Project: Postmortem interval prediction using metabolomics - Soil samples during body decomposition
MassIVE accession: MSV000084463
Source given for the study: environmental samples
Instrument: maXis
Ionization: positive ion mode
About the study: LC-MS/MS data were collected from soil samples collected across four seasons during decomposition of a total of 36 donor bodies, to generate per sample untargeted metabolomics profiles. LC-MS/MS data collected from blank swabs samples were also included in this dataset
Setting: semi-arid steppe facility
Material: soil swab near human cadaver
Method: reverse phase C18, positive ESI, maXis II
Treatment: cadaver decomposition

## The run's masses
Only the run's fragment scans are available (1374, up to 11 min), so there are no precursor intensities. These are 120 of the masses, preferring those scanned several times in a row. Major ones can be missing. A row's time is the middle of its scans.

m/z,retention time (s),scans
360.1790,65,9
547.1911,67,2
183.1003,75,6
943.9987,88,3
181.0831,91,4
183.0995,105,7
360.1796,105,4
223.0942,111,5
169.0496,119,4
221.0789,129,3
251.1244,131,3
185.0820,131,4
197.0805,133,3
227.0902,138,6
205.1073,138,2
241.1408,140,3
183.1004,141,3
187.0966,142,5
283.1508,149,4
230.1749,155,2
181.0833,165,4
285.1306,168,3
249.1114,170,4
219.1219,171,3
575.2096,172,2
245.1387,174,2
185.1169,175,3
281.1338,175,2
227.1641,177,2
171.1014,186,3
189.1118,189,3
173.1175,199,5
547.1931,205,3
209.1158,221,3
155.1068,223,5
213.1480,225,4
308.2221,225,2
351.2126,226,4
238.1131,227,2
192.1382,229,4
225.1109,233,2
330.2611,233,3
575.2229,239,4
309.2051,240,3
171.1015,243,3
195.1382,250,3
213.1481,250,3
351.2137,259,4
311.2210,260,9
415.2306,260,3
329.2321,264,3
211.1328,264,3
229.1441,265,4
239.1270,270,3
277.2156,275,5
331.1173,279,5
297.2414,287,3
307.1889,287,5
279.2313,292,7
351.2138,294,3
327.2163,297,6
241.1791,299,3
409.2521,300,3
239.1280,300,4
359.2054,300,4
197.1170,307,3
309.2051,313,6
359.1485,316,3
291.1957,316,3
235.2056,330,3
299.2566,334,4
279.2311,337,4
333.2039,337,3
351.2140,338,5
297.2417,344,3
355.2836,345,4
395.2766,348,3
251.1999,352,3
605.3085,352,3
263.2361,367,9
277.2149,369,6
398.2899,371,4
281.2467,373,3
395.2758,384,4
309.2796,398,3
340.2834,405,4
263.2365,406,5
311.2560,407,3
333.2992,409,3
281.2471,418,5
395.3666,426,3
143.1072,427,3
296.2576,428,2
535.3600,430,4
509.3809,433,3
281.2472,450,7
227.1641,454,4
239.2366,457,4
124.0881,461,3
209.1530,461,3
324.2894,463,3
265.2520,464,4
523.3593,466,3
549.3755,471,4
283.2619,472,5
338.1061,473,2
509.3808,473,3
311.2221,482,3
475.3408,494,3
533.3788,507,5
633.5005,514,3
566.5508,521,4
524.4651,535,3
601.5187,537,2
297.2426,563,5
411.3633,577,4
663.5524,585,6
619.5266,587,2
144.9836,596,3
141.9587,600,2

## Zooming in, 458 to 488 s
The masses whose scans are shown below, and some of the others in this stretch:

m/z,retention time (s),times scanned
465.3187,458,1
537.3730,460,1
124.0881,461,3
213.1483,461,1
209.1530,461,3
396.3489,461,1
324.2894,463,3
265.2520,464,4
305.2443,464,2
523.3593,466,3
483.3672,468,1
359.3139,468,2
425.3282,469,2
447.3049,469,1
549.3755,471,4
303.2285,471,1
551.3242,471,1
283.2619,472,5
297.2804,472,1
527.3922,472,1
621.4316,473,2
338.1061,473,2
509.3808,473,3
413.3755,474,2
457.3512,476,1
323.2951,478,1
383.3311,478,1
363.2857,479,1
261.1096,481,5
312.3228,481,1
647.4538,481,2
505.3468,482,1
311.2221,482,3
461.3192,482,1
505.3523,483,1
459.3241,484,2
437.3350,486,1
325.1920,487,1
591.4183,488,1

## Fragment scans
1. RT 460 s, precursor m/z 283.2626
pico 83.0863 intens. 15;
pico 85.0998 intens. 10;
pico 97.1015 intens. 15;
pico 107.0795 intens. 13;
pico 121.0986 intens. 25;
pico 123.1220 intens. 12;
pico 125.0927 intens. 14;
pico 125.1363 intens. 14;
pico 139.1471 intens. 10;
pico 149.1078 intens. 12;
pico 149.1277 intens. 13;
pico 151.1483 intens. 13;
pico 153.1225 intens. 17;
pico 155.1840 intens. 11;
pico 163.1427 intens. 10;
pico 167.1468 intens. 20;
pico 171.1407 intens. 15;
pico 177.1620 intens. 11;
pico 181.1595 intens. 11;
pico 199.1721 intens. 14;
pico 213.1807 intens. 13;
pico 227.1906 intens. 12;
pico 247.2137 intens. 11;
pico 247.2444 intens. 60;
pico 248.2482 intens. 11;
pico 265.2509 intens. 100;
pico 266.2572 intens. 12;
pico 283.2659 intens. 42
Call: Neutral losses: H2O to 265.2509, 2 H2O to 247.2444. Tentatively the lipid FA 18:1 (C18H34O2, [M+H]+).

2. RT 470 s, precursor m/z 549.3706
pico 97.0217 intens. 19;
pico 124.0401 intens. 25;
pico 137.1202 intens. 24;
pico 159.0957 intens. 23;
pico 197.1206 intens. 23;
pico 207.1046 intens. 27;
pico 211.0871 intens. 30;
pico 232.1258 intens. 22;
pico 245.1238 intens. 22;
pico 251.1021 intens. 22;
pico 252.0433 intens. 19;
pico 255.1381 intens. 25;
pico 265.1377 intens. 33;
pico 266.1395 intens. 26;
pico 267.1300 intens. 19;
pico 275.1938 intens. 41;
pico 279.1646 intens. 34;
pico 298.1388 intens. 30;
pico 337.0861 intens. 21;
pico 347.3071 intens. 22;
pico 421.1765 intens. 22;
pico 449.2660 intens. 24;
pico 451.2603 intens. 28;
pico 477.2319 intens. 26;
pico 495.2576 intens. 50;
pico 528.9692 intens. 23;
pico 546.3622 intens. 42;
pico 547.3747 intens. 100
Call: Best ion formula, uncertain: C30H54NaO7+. This ion alone may not settle the call.

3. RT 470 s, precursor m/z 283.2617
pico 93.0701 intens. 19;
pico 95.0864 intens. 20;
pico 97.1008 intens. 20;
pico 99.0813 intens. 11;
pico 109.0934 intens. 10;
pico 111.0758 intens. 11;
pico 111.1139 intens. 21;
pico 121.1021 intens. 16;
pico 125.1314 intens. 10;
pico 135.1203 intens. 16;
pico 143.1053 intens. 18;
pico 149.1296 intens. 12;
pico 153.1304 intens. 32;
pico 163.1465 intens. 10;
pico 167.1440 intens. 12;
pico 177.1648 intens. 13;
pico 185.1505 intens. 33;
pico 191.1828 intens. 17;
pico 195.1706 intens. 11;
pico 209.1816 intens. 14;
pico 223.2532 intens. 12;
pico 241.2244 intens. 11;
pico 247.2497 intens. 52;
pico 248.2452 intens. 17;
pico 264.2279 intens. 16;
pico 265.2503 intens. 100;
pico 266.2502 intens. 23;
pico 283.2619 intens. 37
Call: Neutral losses: H2O to 265.2503. The ion is C18H35O2+. Some main peaks are unassigned, so the spectrum may be mixed.

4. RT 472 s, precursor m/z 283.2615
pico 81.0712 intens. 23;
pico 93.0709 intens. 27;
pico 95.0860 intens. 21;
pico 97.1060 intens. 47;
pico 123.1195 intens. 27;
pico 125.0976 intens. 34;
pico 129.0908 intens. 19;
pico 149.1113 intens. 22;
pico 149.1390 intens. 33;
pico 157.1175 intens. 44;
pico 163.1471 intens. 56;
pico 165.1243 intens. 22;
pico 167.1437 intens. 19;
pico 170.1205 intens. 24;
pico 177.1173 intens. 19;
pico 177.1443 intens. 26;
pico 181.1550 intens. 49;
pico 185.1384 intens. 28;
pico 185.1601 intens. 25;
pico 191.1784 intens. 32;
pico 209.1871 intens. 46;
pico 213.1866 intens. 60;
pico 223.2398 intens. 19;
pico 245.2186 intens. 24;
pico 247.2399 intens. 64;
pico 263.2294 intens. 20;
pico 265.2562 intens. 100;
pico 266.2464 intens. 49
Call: Neutral losses: 2 H2O to 247.2399, C2H4O2 to 223.2398. The ion is C18H35O2+. Some main peaks are unassigned, so the spectrum may be mixed.

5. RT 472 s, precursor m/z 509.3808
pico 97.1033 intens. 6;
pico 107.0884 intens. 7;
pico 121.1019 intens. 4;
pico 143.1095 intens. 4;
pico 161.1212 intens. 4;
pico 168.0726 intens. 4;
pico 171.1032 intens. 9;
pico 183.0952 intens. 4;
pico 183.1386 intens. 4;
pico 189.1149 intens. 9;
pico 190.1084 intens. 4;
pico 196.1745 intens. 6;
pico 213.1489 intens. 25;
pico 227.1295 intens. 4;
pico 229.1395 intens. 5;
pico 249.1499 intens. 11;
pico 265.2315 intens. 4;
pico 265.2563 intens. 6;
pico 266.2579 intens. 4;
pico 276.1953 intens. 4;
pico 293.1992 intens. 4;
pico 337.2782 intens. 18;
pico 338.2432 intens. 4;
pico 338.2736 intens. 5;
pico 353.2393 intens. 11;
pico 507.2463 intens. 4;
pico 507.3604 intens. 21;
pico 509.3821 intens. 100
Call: Best ion formula, uncertain: C30H53O6+. This scan alone may not settle the call.

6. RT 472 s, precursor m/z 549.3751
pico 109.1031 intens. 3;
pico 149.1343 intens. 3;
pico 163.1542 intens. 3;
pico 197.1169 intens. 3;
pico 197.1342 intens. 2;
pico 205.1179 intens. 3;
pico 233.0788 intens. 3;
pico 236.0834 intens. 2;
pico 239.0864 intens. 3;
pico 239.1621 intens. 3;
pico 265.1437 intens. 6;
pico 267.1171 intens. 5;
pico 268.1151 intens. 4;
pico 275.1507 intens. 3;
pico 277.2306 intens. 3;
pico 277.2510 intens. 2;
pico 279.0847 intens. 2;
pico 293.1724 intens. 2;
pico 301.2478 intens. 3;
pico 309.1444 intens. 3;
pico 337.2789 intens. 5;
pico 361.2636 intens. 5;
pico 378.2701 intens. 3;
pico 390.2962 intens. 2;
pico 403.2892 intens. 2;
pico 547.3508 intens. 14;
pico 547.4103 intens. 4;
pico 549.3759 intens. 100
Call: The ion is C30H54NaO7+. This ion alone may not settle the call.

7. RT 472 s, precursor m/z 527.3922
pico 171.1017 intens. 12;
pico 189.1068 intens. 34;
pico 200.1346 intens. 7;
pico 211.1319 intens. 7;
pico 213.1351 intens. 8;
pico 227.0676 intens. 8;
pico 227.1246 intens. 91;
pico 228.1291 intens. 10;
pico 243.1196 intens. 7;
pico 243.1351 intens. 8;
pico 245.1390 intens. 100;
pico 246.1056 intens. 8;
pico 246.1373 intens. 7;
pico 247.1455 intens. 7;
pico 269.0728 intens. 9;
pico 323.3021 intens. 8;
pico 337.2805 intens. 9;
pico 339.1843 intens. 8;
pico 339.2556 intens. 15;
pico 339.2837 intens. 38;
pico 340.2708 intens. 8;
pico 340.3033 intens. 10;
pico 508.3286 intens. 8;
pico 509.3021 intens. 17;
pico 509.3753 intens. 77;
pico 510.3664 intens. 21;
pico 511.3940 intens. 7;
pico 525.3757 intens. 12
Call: The ion is C30H55O7+. This scan alone may not settle the call.

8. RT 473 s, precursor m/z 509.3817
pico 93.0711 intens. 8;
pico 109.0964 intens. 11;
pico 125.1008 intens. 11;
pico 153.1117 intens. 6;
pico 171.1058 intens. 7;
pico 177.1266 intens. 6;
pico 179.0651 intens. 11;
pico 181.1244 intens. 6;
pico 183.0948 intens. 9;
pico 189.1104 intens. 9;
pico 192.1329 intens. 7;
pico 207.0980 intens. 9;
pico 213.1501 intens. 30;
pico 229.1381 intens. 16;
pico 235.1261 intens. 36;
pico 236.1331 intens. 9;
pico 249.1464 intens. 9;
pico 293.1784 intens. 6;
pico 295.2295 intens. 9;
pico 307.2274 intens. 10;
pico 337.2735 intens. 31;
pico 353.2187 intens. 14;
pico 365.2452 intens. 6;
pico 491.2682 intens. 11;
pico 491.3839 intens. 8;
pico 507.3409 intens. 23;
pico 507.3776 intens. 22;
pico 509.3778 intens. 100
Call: Best ion formula, uncertain: C30H53O6+. This scan alone may not settle the call.

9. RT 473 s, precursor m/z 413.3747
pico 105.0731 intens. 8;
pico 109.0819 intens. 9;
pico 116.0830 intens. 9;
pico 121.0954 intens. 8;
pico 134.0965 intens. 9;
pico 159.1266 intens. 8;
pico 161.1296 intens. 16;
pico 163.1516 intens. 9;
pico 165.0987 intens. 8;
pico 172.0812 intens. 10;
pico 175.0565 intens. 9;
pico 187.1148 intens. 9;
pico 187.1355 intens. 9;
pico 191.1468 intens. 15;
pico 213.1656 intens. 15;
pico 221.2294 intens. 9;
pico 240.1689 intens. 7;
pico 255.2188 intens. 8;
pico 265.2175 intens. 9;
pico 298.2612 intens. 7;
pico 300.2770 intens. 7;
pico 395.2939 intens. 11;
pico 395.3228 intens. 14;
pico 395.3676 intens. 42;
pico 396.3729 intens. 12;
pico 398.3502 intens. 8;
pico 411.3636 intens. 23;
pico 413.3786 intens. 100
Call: Neutral losses: H2O to 395.3676. Best ion formula, uncertain: C29H49O+.

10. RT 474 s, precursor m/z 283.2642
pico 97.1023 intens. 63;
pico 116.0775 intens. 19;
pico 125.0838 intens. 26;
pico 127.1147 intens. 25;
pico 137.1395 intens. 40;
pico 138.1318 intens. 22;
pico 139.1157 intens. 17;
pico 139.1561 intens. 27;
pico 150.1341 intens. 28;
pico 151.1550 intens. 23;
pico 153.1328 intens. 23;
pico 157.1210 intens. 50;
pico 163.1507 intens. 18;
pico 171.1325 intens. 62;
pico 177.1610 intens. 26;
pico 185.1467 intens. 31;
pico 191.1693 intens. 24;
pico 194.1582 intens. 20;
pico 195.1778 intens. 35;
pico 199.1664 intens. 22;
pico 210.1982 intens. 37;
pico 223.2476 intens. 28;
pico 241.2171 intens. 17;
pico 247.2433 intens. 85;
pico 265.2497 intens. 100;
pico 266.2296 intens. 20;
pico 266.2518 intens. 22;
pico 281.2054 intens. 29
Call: Neutral losses: 2 H2O to 247.2433, C3H6 to 241.2171. Best ion formula, uncertain: C18H35O2+.

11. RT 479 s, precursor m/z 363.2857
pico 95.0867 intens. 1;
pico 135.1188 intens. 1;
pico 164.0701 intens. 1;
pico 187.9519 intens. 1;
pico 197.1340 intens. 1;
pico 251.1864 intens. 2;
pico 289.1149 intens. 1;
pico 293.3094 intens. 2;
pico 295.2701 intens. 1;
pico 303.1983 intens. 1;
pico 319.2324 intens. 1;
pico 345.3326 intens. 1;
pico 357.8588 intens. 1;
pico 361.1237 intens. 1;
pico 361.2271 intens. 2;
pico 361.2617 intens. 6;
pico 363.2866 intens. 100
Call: The ion is C21H40NaO3+. This ion alone may not settle the call.

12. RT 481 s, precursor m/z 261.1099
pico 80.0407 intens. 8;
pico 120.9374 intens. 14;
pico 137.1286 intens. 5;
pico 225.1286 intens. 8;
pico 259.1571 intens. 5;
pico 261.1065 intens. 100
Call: Best ion formula, uncertain: C13H18NaO4+. This ion alone may not settle the call.

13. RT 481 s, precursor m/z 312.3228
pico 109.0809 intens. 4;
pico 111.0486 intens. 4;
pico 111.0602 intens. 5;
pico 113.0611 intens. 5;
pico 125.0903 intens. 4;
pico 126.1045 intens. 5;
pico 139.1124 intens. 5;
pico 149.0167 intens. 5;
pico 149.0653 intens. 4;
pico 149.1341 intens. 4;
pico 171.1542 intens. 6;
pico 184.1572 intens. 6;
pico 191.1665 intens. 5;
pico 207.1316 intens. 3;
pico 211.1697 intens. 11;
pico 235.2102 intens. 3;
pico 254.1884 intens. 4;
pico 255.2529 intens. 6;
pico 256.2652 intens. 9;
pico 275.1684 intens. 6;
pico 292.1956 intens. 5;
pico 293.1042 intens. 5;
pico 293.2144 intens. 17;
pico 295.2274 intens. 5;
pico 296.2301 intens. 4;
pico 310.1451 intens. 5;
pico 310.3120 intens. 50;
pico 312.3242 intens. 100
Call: Best ion formula, uncertain: C20H42NO+. This scan alone may not settle the call.

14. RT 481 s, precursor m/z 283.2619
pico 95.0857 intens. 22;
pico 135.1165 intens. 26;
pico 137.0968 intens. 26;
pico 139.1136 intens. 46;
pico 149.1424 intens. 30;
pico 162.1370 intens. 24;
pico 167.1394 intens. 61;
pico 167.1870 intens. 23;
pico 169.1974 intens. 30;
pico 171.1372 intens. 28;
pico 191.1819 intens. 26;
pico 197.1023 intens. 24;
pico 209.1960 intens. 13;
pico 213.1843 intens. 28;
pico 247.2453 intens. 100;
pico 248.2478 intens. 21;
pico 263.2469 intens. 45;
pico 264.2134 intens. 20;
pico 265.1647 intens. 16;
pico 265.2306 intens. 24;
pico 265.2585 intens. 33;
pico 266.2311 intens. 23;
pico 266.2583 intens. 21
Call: Best ion formula, uncertain: C18H35O2+. This scan alone may not settle the call. Some main peaks are unassigned, so the spectrum may be mixed.

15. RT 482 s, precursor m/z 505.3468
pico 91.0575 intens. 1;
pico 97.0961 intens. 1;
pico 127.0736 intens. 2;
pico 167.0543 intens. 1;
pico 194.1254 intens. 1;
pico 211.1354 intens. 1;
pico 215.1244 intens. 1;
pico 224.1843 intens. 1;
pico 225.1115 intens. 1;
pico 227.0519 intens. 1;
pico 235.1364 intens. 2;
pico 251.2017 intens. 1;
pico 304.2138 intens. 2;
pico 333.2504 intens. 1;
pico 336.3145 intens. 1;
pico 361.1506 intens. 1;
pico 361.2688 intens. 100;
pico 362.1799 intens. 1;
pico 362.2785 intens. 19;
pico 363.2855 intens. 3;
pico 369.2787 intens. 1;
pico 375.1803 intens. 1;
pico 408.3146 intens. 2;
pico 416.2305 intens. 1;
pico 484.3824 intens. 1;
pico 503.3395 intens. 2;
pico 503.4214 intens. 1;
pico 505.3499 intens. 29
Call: Ranked ion formulas (unconfirmed): C25H49N2O8+ 0.16.

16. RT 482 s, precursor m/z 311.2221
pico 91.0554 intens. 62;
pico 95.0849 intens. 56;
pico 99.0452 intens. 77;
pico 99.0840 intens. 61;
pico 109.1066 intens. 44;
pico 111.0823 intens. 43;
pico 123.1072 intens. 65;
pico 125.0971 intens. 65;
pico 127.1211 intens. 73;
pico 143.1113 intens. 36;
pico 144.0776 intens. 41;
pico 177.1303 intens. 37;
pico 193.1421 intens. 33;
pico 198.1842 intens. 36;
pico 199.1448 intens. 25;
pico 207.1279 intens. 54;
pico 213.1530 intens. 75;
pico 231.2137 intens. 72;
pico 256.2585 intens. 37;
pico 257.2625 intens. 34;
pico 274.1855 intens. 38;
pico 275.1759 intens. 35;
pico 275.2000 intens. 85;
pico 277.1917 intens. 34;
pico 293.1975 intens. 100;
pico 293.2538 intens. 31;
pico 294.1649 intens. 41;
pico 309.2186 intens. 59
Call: Neutral losses: 2 H2O to 275.2000. Low-mass fragments fit 127.1211 C7H15N2+, 111.0823 C7H11O+.

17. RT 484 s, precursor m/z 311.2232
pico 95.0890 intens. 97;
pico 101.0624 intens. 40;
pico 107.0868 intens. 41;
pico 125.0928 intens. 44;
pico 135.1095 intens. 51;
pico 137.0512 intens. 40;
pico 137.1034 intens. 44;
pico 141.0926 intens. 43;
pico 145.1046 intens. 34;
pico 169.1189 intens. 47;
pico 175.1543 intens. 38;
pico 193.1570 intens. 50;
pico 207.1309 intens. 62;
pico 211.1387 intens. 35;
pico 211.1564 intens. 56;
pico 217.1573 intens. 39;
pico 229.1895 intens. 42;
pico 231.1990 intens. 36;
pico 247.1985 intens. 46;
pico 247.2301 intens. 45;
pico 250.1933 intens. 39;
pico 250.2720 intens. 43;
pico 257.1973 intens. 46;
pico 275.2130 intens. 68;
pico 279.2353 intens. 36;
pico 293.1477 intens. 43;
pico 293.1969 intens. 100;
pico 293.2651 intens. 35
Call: Low-mass fragments fit 141.0926 C8H13O2+, 107.0868 C8H11+.

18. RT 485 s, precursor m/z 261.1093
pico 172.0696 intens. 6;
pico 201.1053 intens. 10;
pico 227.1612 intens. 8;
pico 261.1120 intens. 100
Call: Best ion formula, uncertain: C13H18NaO4+. This ion alone may not settle the call.

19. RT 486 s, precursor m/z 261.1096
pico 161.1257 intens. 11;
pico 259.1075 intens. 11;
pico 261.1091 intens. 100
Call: Best ion formula, uncertain: C13H18NaO4+. This ion alone may not settle the call.

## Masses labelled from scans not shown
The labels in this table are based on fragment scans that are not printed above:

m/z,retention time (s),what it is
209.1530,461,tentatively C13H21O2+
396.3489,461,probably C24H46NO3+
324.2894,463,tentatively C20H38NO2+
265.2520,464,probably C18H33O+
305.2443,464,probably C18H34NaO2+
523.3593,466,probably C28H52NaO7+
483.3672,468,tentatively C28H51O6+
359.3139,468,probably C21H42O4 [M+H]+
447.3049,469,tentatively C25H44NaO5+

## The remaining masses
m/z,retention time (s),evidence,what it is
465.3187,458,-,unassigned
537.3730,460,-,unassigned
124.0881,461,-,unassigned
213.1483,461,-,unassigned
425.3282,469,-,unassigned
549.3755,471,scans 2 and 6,tentatively C30H54NaO7+
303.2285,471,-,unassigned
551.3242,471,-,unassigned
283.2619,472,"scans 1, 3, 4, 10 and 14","tentatively FA 18:1, C18H34O2 [M+H]+"
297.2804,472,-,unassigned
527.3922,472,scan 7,probably C30H55O7+
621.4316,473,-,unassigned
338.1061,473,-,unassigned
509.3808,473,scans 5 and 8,tentatively C30H53O6+
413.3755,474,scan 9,tentatively C29H49O+
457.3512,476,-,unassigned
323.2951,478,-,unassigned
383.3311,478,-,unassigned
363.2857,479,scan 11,probably C21H40NaO3+
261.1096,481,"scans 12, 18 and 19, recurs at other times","tentatively C13H18NaO4+ (perhaps background, or a peak's tail)"
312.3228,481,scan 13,tentatively C20H42NO+
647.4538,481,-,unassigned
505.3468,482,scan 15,unassigned
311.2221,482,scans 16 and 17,unassigned
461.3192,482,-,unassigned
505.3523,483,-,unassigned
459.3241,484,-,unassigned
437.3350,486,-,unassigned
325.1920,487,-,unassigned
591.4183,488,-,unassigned